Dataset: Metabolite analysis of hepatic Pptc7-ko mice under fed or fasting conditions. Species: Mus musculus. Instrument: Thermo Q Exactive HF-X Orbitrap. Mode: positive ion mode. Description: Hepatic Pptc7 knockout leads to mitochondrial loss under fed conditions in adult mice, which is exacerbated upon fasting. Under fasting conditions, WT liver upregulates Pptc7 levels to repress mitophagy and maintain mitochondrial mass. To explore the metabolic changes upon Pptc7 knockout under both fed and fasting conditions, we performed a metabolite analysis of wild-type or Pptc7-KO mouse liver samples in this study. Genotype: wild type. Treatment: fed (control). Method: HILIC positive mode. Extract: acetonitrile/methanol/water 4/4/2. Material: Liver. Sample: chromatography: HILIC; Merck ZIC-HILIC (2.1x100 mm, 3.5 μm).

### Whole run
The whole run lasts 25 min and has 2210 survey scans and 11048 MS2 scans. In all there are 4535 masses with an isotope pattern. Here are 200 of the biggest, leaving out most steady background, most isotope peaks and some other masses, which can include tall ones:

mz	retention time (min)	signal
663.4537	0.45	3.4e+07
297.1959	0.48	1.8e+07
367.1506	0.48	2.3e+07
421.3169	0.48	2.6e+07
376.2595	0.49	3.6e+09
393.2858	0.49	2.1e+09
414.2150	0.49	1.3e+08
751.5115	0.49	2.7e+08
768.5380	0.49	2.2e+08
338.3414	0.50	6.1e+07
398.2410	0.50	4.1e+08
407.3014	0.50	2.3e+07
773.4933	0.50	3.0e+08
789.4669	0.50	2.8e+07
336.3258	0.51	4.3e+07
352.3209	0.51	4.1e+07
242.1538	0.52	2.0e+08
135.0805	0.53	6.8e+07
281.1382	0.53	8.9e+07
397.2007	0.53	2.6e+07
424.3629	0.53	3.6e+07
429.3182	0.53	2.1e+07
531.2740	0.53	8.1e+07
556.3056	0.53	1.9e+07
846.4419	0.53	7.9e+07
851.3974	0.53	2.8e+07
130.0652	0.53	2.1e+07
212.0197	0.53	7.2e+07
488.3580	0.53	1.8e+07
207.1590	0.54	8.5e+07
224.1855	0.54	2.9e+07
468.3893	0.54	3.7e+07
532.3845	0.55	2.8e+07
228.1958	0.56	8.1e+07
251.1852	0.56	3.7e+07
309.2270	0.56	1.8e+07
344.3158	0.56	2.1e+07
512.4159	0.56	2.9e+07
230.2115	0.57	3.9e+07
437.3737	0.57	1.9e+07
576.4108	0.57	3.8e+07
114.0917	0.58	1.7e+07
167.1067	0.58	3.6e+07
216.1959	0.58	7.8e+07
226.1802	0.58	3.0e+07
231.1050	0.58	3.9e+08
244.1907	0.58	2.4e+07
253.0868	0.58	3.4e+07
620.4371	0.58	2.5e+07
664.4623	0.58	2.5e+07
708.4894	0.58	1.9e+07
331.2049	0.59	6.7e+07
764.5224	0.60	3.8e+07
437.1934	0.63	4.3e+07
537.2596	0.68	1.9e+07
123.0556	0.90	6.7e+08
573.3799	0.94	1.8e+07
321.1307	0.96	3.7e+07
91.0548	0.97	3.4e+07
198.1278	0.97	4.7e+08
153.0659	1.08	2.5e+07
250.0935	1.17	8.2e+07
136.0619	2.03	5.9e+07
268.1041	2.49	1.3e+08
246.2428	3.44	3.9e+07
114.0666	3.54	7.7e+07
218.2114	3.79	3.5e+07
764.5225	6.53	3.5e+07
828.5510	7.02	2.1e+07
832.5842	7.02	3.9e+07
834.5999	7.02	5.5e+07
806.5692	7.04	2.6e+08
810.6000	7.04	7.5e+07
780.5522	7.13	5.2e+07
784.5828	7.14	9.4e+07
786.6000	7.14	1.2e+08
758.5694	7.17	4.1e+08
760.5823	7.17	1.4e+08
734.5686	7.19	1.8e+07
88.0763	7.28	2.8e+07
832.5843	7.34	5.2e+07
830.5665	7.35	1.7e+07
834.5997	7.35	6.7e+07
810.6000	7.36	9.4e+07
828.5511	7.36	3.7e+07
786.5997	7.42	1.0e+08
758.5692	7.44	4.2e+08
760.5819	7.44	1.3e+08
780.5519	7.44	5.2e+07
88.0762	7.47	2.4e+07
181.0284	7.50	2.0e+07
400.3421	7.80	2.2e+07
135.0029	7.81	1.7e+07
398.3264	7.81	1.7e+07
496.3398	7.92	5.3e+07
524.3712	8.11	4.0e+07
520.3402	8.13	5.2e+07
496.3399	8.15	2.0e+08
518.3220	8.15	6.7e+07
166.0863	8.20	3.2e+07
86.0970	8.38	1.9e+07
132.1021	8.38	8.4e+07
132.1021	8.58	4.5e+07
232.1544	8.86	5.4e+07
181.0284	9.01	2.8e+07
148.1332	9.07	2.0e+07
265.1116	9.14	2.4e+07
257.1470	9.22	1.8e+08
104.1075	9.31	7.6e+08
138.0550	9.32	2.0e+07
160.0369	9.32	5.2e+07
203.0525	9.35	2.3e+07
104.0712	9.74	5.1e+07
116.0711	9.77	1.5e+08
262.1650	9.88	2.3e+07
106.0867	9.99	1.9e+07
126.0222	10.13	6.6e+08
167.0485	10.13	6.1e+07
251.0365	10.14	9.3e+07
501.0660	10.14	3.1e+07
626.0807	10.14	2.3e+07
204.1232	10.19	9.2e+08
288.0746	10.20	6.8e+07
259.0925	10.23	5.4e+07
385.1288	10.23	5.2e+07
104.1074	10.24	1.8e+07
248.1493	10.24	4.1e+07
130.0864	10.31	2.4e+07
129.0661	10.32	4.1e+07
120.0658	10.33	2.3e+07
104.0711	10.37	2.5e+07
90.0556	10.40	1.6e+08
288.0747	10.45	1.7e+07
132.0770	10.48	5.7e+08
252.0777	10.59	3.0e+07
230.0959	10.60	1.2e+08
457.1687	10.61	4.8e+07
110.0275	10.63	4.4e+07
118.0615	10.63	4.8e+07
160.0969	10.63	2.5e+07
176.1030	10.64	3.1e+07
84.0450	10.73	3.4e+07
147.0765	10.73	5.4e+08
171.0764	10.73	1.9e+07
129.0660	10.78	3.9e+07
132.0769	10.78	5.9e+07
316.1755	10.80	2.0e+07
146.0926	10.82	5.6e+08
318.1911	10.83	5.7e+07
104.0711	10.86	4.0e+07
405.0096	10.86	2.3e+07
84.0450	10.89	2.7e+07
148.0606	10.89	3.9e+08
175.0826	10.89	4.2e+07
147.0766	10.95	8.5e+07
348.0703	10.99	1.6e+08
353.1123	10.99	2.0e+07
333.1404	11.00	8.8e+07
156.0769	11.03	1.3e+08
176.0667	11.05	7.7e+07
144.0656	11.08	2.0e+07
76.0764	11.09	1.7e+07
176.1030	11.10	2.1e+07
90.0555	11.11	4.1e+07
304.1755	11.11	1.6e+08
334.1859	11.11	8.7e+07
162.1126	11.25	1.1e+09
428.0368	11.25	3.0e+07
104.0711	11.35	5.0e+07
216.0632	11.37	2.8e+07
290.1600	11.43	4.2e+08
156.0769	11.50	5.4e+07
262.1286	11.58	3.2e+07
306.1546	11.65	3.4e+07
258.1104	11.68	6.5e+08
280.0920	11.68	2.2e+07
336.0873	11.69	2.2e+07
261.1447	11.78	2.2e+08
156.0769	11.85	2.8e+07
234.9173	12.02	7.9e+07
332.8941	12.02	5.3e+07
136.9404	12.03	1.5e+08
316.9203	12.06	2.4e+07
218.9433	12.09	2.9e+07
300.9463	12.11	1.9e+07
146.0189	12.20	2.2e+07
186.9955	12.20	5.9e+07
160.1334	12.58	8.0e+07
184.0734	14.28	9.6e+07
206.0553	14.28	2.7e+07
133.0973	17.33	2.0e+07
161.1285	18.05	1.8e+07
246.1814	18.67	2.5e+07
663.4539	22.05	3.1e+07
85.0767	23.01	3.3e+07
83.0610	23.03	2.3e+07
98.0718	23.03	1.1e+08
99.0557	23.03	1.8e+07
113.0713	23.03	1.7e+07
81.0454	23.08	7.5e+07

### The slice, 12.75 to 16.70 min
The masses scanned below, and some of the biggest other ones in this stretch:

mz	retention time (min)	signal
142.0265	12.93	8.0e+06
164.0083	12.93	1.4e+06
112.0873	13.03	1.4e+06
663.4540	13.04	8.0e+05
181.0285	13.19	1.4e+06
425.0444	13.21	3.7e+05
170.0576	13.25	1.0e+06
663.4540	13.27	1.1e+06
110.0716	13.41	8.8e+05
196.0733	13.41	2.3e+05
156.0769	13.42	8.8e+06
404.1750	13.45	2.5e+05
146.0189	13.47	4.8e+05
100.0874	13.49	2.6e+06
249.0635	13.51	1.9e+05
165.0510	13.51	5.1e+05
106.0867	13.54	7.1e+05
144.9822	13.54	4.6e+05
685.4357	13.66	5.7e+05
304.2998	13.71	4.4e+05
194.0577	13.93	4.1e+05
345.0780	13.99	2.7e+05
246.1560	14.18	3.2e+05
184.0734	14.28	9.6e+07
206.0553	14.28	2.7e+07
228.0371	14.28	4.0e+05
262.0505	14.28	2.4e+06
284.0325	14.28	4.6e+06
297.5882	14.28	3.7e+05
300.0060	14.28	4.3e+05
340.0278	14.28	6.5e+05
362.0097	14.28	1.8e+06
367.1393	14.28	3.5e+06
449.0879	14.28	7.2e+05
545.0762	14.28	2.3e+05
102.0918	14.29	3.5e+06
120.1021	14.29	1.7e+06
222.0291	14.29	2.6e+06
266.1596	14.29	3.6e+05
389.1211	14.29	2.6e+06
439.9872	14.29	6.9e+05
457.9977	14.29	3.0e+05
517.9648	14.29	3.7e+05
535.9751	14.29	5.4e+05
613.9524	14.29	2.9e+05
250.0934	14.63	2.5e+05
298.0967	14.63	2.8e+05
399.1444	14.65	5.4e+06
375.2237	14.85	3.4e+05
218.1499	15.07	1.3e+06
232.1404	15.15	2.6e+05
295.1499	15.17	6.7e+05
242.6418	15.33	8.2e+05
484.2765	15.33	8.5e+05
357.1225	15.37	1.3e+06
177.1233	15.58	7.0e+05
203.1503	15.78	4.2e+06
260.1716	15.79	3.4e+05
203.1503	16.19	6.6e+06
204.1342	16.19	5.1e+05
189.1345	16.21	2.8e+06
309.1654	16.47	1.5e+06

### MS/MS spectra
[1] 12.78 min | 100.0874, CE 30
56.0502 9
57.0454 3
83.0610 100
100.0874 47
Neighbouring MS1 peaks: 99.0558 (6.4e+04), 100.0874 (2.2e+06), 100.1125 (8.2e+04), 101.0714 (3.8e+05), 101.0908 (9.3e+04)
C4H10N3+; most likely C4H9N3 as [M+H]+. No structure assigned. Estimated probability 0.80.
Annotated peaks: 56.0502 = C3H6N+ loss of CH4N2; 83.0610 = C4H7N2+ loss of NH3; 100.0874 = C4H10N3+ precursor

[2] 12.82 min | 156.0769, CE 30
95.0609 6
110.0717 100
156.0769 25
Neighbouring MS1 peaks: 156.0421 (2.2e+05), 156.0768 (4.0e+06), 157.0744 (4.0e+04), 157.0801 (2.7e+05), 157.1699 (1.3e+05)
C6H9N3O2, seen as [M+H]+; assigned to histidine, NC(Cc1c[nH]cn1)C(=O)O. Estimated probability 0.91.
Annotated peaks: 95.0609 = C5H7N2+ loss of CH3NO2; 110.0717 = C5H8N3+ histidine immonium; 156.0769 = C6H10N3O2+ precursor
Chance of each structure for C6H9N3O2 [M+H]+: histidine, NC(Cc1c[nH]cn1)C(=O)O: 91%; something else: 9%

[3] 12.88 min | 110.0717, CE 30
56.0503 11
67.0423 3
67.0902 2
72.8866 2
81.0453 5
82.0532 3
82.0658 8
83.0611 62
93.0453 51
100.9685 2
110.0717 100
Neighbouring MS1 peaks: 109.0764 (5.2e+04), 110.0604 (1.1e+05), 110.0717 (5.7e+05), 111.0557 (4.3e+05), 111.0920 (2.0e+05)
Ion formula C5H8N3+; adduct and structure open. Possibly formed in the source. Estimated probability 1.00.
Annotated peaks: 56.0503 = C3H6N+ loss of C2H2N2; 81.0453 = C4H5N2+ loss of CH3N; 83.0611 = C4H7N2+ loss of HCN; 93.0453 = C5H5N2+ loss of NH3; 110.0717 = C5H8N3+ precursor

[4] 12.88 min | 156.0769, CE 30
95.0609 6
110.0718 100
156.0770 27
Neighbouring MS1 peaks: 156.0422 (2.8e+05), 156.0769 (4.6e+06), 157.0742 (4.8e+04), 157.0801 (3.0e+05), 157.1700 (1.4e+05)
C6H9N3O2, seen as [M+H]+; assigned to histidine, NC(Cc1c[nH]cn1)C(=O)O. Estimated probability 0.91. Likely class: Carboxylic acids and derivatives.
Annotated peaks: 95.0609 = C5H7N2+ loss of CH3NO2; 110.0718 = C5H8N3+ histidine immonium; 156.0770 = C6H10N3O2+ precursor
Chance of each structure for C6H9N3O2 [M+H]+: histidine, NC(Cc1c[nH]cn1)C(=O)O: 91%; something else: 9%

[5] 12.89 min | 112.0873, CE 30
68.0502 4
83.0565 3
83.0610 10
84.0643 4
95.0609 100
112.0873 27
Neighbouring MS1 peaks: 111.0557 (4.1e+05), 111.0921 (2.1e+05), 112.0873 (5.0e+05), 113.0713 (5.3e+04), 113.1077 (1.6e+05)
C5H9N3, seen as [M+H]+; assigned to Histamine, NCCc1c[nH]cn1. Estimated probability 0.96.
Annotated peaks: 83.0610 = C4H7N2+ loss of CH3N; 95.0609 = C5H7N2+ loss of NH3; 112.0873 = C5H10N3+ precursor
Chance of each structure for C5H9N3 [M+H]+: Histamine, NCCc1c[nH]cn1: 96%; something else: 4%

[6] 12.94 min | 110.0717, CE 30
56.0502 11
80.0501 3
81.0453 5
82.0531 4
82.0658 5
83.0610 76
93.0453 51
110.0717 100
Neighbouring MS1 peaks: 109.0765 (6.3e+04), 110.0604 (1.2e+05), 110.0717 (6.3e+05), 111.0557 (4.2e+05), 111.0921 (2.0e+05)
Ion formula C5H8N3+; adduct and structure open. Possibly formed in the source. Estimated probability 1.00.
Annotated peaks: 56.0502 = C3H6N+ loss of C2H2N2; 81.0453 = C4H5N2+ loss of CH3N; 83.0610 = C4H7N2+ loss of HCN; 93.0453 = C5H5N2+ loss of NH3; 110.0717 = C5H8N3+ precursor

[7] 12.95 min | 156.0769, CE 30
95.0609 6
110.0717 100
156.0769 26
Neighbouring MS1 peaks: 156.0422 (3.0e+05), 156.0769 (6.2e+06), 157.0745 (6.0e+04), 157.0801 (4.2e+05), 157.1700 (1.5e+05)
C6H9N3O2, seen as [M+H]+; assigned to histidine, NC(Cc1c[nH]cn1)C(=O)O. Estimated probability 0.91.
Annotated peaks: 95.0609 = C5H7N2+ loss of CH3NO2; 110.0717 = C5H8N3+ histidine immonium; 156.0769 = C6H10N3O2+ precursor
Chance of each structure for C6H9N3O2 [M+H]+: histidine, NC(Cc1c[nH]cn1)C(=O)O: 91%; something else: 9%

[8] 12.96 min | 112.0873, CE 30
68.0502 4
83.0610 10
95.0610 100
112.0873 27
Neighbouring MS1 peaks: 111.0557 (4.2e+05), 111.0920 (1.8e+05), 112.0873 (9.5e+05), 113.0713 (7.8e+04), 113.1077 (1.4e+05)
C5H9N3, seen as [M+H]+; assigned to Histamine, NCCc1c[nH]cn1. Estimated probability 0.96.
Annotated peaks: 83.0610 = C4H7N2+ loss of CH3N; 95.0610 = C5H7N2+ loss of NH3; 112.0873 = C5H10N3+ precursor
Chance of each structure for C5H9N3 [M+H]+: Histamine, NCCc1c[nH]cn1: 96%; something else: 4%

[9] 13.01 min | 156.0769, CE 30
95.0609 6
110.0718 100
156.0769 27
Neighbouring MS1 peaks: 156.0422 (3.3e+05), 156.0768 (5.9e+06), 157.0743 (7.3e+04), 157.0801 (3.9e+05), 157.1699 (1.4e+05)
C6H9N3O2, seen as [M+H]+; assigned to histidine, NC(Cc1c[nH]cn1)C(=O)O. Estimated probability 0.91. Likely class: Carboxylic acids and derivatives.
Annotated peaks: 95.0609 = C5H7N2+ loss of CH3NO2; 110.0718 = C5H8N3+ histidine immonium; 156.0769 = C6H10N3O2+ precursor
Chance of each structure for C6H9N3O2 [M+H]+: histidine, NC(Cc1c[nH]cn1)C(=O)O: 91%; something else: 9%

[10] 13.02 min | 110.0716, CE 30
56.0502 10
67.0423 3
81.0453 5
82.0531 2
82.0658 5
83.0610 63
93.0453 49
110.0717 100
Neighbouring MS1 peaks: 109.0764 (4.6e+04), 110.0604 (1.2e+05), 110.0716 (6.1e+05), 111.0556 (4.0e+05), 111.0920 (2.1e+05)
Ion formula C5H8N3+; adduct and structure open. Possibly formed in the source. Estimated probability 1.00.
Annotated peaks: 56.0502 = C3H6N+ loss of C2H2N2; 81.0453 = C4H5N2+ loss of CH3N; 83.0610 = C4H7N2+ loss of HCN; 93.0453 = C5H5N2+ loss of NH3; 110.0717 = C5H8N3+ precursor

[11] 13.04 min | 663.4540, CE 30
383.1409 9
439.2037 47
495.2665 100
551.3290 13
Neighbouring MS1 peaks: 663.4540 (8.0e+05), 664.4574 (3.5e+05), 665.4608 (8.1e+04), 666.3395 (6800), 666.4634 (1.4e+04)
Likely Tris(2,4-di-tert-butylphenyl)phosphate, CC(C)(C)c1ccc(OP(=O)(Oc2ccc(C(C)(C)C)cc2C(C)(C)C)Oc2ccc(C(C)(C)C)cc2C(C)(C)C)c(C(C)(C)C)c1 or a close isomer (C42H63O4P, [M+H]+). Estimated probability 0.83.
Annotated peaks: 383.1409 = C22H24O4P+; 439.2037 = C26H32O4P+; 495.2665 = C30H40O4P+; 551.3290 = C34H48O4P+
Chance of each structure for C42H63O4P [M+H]+: Tris(2,4-di-tert-butylphenyl)phosphate, CC(C)(C)c1ccc(OP(=O)(Oc2ccc(C(C)(C)C)cc2C(C)(C)C)Oc2ccc(C(C)(C)C)cc2C(C)(C)C)c(C(C)(C)C)c1: 43%; tris(3,5-ditert-butylphenyl) phosphate, CC(C)(C)c1cc(OP(=O)(Oc2cc(C(C)(C)C)cc(C(C)(C)C)c2)Oc2cc(C(C)(C)C)cc(C(C)(C)C)c2)cc(C(C)(C)C)c1: 3%; something else: 54%

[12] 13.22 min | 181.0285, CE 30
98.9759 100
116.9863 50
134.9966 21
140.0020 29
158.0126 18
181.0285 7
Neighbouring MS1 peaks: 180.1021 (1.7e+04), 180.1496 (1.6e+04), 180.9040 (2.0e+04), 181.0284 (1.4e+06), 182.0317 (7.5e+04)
Probably not a sample metabolite as such: calcium adduct ion, CaC6H9N2O2+. Estimated probability 0.89.

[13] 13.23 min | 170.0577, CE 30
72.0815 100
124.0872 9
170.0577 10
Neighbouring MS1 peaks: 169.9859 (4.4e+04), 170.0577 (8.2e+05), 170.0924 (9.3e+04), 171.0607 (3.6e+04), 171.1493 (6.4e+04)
Likely Demanyl phosphate, CN(C)CCOP(=O)(O)O (C4H12NO4P, [M+H]+). Estimated probability 0.80. Likely class: Organic phosphoric acids and derivatives.
Annotated peaks: 72.0815 = C4H10N+ (*CCN(C)C); 170.0577 = C4H13NO4P+ precursor
Chance of each structure for C4H12NO4P [M+H]+: Demanyl phosphate, CN(C)CCOP(=O)(O)O: 80%; something else: 20%

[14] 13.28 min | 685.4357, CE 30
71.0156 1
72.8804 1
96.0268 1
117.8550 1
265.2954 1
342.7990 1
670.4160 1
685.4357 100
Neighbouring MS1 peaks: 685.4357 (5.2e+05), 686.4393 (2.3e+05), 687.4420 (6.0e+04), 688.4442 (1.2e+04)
Ion formula C42H63NaO4P+; adduct and structure open. This ion alone may not settle the call.

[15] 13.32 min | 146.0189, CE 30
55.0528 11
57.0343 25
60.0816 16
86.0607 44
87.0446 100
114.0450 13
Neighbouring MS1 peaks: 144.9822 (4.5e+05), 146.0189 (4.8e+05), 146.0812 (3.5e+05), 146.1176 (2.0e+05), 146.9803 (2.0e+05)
Formula: undetermined. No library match. The spectrum may be mixed.

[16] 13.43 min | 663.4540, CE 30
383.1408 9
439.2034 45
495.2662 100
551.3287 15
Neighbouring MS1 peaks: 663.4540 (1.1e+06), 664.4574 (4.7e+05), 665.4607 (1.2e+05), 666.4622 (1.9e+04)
Likely Tris(2,4-di-tert-butylphenyl)phosphate, CC(C)(C)c1ccc(OP(=O)(Oc2ccc(C(C)(C)C)cc2C(C)(C)C)Oc2ccc(C(C)(C)C)cc2C(C)(C)C)c(C(C)(C)C)c1 or a close isomer (C42H63O4P, [M+H]+). Estimated probability 0.83. Likely class: Organic phosphoric acids and derivatives.
Annotated peaks: 383.1408 = C22H24O4P+; 439.2034 = C26H32O4P+; 495.2662 = C30H40O4P+; 551.3287 = C34H48O4P+
Chance of each structure for C42H63O4P [M+H]+: Tris(2,4-di-tert-butylphenyl)phosphate, CC(C)(C)c1ccc(OP(=O)(Oc2ccc(C(C)(C)C)cc2C(C)(C)C)Oc2ccc(C(C)(C)C)cc2C(C)(C)C)c(C(C)(C)C)c1: 43%; tris(3,5-ditert-butylphenyl) phosphate, CC(C)(C)c1cc(OP(=O)(Oc2cc(C(C)(C)C)cc(C(C)(C)C)c2)Oc2cc(C(C)(C)C)cc(C(C)(C)C)c2)cc(C(C)(C)C)c1: 3%; something else: 54%

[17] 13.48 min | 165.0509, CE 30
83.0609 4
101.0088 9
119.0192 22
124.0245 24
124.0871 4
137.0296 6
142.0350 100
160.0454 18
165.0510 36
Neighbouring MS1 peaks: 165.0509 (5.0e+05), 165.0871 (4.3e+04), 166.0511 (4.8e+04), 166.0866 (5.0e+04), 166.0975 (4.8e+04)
Probably not a sample metabolite as such: magnesium adduct ion, MgC6H9N2O2+. Estimated probability 0.94.

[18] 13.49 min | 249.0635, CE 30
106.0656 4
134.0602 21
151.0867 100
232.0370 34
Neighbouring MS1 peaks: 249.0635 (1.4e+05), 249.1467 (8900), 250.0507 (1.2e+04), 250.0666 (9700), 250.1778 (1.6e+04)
Likely pyridoxamine phosphate, Cc1ncc(COP(=O)(O)O)c(CN)c1O (C8H13N2O5P, [M+H]+). Estimated probability 0.77.
Annotated peaks: 106.0656 = C7H8N+; 134.0602 = C8H8NO+; 151.0867 = C8H11N2O+ (*Cc1cnc(C)c(O)c1CN); 232.0370 = C8H11NO5P+ loss of NH3
Chance of each structure for C8H13N2O5P [M+H]+: pyridoxamine phosphate, Cc1ncc(COP(=O)(O)O)c(CN)c1O: 77%; something else: 23%

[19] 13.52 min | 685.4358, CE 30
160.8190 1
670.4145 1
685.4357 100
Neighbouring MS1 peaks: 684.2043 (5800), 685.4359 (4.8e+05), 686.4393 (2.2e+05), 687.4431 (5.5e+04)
Likely Tris(2,4-di-tert-butylphenyl)phosphate, CC(C)(C)c1ccc(OP(=O)(Oc2ccc(C(C)(C)C)cc2C(C)(C)C)Oc2ccc(C(C)(C)C)cc2C(C)(C)C)c(C(C)(C)C)c1 (C42H63O4P, [M+Na]+). This ion alone may not settle the call. Estimated probability 0.80.
Annotated peaks: 670.4145 = C41H60NaO4P+•; 685.4357 = C42H63NaO4P+ precursor

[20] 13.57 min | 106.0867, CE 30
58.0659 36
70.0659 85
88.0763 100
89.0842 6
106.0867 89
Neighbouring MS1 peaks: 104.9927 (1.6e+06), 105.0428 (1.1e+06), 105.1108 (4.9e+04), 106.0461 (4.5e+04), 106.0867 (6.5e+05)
Tentatively Diethanolamine, OCCNCCO (C4H11NO2, [M+H]+). Estimated probability 0.62.
Annotated peaks: 58.0659 = C3H8N+ loss of CH4O2; 70.0659 = C4H8N+ loss of 2 H2O; 88.0763 = C4H10NO+ loss of H2O; 106.0867 = C4H12NO2+ precursor
Chance of each structure for C4H11NO2 [M+H]+: Diethanolamine, OCCNCCO: 62%; something else: 38%

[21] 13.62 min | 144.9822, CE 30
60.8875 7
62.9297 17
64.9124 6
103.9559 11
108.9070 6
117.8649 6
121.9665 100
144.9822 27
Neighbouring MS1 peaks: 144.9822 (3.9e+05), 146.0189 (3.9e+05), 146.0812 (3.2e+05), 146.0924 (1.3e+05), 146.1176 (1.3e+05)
Reads as inorganic or metal-containing ion. Estimated probability 0.80.

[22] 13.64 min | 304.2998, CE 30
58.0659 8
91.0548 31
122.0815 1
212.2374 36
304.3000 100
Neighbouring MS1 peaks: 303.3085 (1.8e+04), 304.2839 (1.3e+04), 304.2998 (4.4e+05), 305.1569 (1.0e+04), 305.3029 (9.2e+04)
Tentatively Benzododecinium, CCCCCCCCCCCC[N+](C)(C)Cc1ccccc1 or a related isomer (C21H38N, [M]+). Estimated probability 0.52. Likely class: Benzene and substituted derivatives.
Annotated peaks: 58.0659 = C3H8N+; 91.0548 = C7H7+; 212.2374 = C14H30N+ loss of C7H8; 304.3000 = C21H38N+ precursor

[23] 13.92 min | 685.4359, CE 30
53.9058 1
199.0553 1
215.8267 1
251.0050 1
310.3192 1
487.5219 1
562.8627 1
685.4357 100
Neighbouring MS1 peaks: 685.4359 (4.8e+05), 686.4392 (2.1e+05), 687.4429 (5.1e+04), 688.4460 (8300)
Ion formula C42H63NaO4P+; adduct and structure open. This ion alone may not settle the call.

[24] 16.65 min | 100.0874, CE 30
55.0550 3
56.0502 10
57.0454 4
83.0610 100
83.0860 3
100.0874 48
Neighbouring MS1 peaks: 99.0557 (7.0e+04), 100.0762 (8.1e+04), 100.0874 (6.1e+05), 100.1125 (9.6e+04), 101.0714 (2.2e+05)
C4H10N3+; most likely C4H9N3 as [M+H]+. No structure assigned. Estimated probability 0.80.
Annotated peaks: 56.0502 = C3H6N+ loss of CH4N2; 83.0610 = C4H7N2+ loss of NH3; 100.0874 = C4H10N3+ precursor

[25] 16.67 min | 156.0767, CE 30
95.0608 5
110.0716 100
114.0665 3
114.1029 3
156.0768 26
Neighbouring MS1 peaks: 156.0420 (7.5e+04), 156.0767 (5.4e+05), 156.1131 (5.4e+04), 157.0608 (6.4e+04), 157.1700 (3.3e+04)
Likely histidine, NC(Cc1c[nH]cn1)C(=O)O (C6H9N3O2, [M+H]+). Estimated probability 0.90. Likely class: Carboxylic acids and derivatives.
Annotated peaks: 95.0608 = C5H7N2+ loss of CH3NO2; 110.0716 = C5H8N3+ histidine immonium; 156.0768 = C6H10N3O2+ precursor
Chance of each structure for C6H9N3O2 [M+H]+: histidine, NC(Cc1c[nH]cn1)C(=O)O: 90%; something else: 10%

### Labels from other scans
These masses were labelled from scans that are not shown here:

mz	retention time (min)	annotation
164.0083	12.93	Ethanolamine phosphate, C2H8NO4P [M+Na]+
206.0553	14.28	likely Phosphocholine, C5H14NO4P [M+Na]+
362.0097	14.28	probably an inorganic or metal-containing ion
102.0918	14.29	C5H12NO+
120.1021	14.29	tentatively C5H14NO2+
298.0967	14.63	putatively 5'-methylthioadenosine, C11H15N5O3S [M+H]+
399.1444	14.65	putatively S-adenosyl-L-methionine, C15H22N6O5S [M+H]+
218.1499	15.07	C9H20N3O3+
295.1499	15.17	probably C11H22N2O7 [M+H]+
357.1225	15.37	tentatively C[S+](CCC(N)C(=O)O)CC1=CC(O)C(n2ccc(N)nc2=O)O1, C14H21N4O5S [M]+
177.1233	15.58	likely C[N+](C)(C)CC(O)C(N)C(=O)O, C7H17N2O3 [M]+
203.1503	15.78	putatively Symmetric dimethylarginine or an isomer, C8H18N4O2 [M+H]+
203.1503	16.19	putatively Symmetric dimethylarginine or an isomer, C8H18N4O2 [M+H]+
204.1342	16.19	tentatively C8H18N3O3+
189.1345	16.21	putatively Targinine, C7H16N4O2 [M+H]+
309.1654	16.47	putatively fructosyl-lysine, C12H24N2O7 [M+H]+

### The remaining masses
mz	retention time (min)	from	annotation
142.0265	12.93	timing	probably [M+H]+ of the molecule that gives 164.0083 (Ethanolamine phosphate)
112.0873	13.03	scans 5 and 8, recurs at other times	Histamine, C5H9N3 [M+H]+ (perhaps background, or a peak's tail)
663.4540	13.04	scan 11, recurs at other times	likely Tris(2,4-di-tert-butylphenyl)phosphate or an isomer, C42H63O4P [M+H]+, usually a lab contaminant (perhaps background, or a peak's tail)
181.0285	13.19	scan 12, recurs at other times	probably a calcium adduct ion (perhaps background, or a peak's tail)
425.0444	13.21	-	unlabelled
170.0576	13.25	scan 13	likely Demanyl phosphate, C4H12NO4P [M+H]+
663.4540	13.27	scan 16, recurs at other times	likely Tris(2,4-di-tert-butylphenyl)phosphate or an isomer, C42H63O4P [M+H]+, usually a lab contaminant (perhaps background, or a peak's tail)
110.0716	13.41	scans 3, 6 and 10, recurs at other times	C5H8N3+ (perhaps background, or a peak's tail)
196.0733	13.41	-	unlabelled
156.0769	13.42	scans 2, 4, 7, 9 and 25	histidine, C6H9N3O2 [M+H]+
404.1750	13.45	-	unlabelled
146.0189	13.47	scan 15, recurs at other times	unlabelled (perhaps background, or a peak's tail)
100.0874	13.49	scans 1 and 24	probably C4H9N3 [M+H]+
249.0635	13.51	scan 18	likely pyridoxamine phosphate, C8H13N2O5P [M+H]+
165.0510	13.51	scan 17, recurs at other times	probably a magnesium adduct ion (perhaps background, or a peak's tail)
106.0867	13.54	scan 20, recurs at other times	tentatively Diethanolamine, C4H11NO2 [M+H]+, usually a lab contaminant (perhaps background, or a peak's tail)
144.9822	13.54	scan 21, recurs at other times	probably an inorganic or metal-containing ion (perhaps background, or a peak's tail)
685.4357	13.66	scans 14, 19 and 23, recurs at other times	likely Tris(2,4-di-tert-butylphenyl)phosphate, C42H63O4P [M+Na]+, usually a lab contaminant (perhaps background, or a peak's tail)
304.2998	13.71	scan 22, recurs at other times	tentatively Benzododecinium or an isomer, C21H38N [M]+, usually a lab contaminant (perhaps background, or a peak's tail)
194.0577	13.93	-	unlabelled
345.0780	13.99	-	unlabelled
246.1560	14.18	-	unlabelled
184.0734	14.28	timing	probably [M+H]+ of the molecule that gives 206.0553 (likely Phosphocholine)
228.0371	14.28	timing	probably [M+2Na-H]+ of the molecule that gives 206.0553 (likely Phosphocholine)
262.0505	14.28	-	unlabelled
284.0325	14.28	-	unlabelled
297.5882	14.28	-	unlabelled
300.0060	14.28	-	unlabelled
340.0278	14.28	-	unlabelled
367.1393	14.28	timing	probably [2M+H]+ of the molecule that gives 206.0553 (likely Phosphocholine)
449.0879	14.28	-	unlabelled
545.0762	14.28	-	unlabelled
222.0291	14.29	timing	probably [M+K]+ of the molecule that gives 206.0553 (likely Phosphocholine)
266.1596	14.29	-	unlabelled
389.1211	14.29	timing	probably [2M+Na]+ of the molecule that gives 206.0553 (likely Phosphocholine)
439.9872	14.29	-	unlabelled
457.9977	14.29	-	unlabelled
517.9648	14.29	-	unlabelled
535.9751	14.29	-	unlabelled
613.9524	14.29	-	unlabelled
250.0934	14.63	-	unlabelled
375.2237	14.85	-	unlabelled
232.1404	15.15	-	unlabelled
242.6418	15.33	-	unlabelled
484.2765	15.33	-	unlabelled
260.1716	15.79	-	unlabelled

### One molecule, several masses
- At 12.93 min, 2 masses probably come from one molecule, Ethanolamine phosphate (C2H8NO4P): 164.0083 [M+Na]+ and 142.0265 [M+H]+.
- At 14.28 min, 6 masses probably come from one molecule, likely Phosphocholine (C5H14NO4P): 206.0553 [M+Na]+, 184.0734 [M+H]+, 222.0291 [M+K]+, 228.0371 [M+2Na-H]+, 367.1393 [2M+H]+ and 389.1211 [2M+Na]+.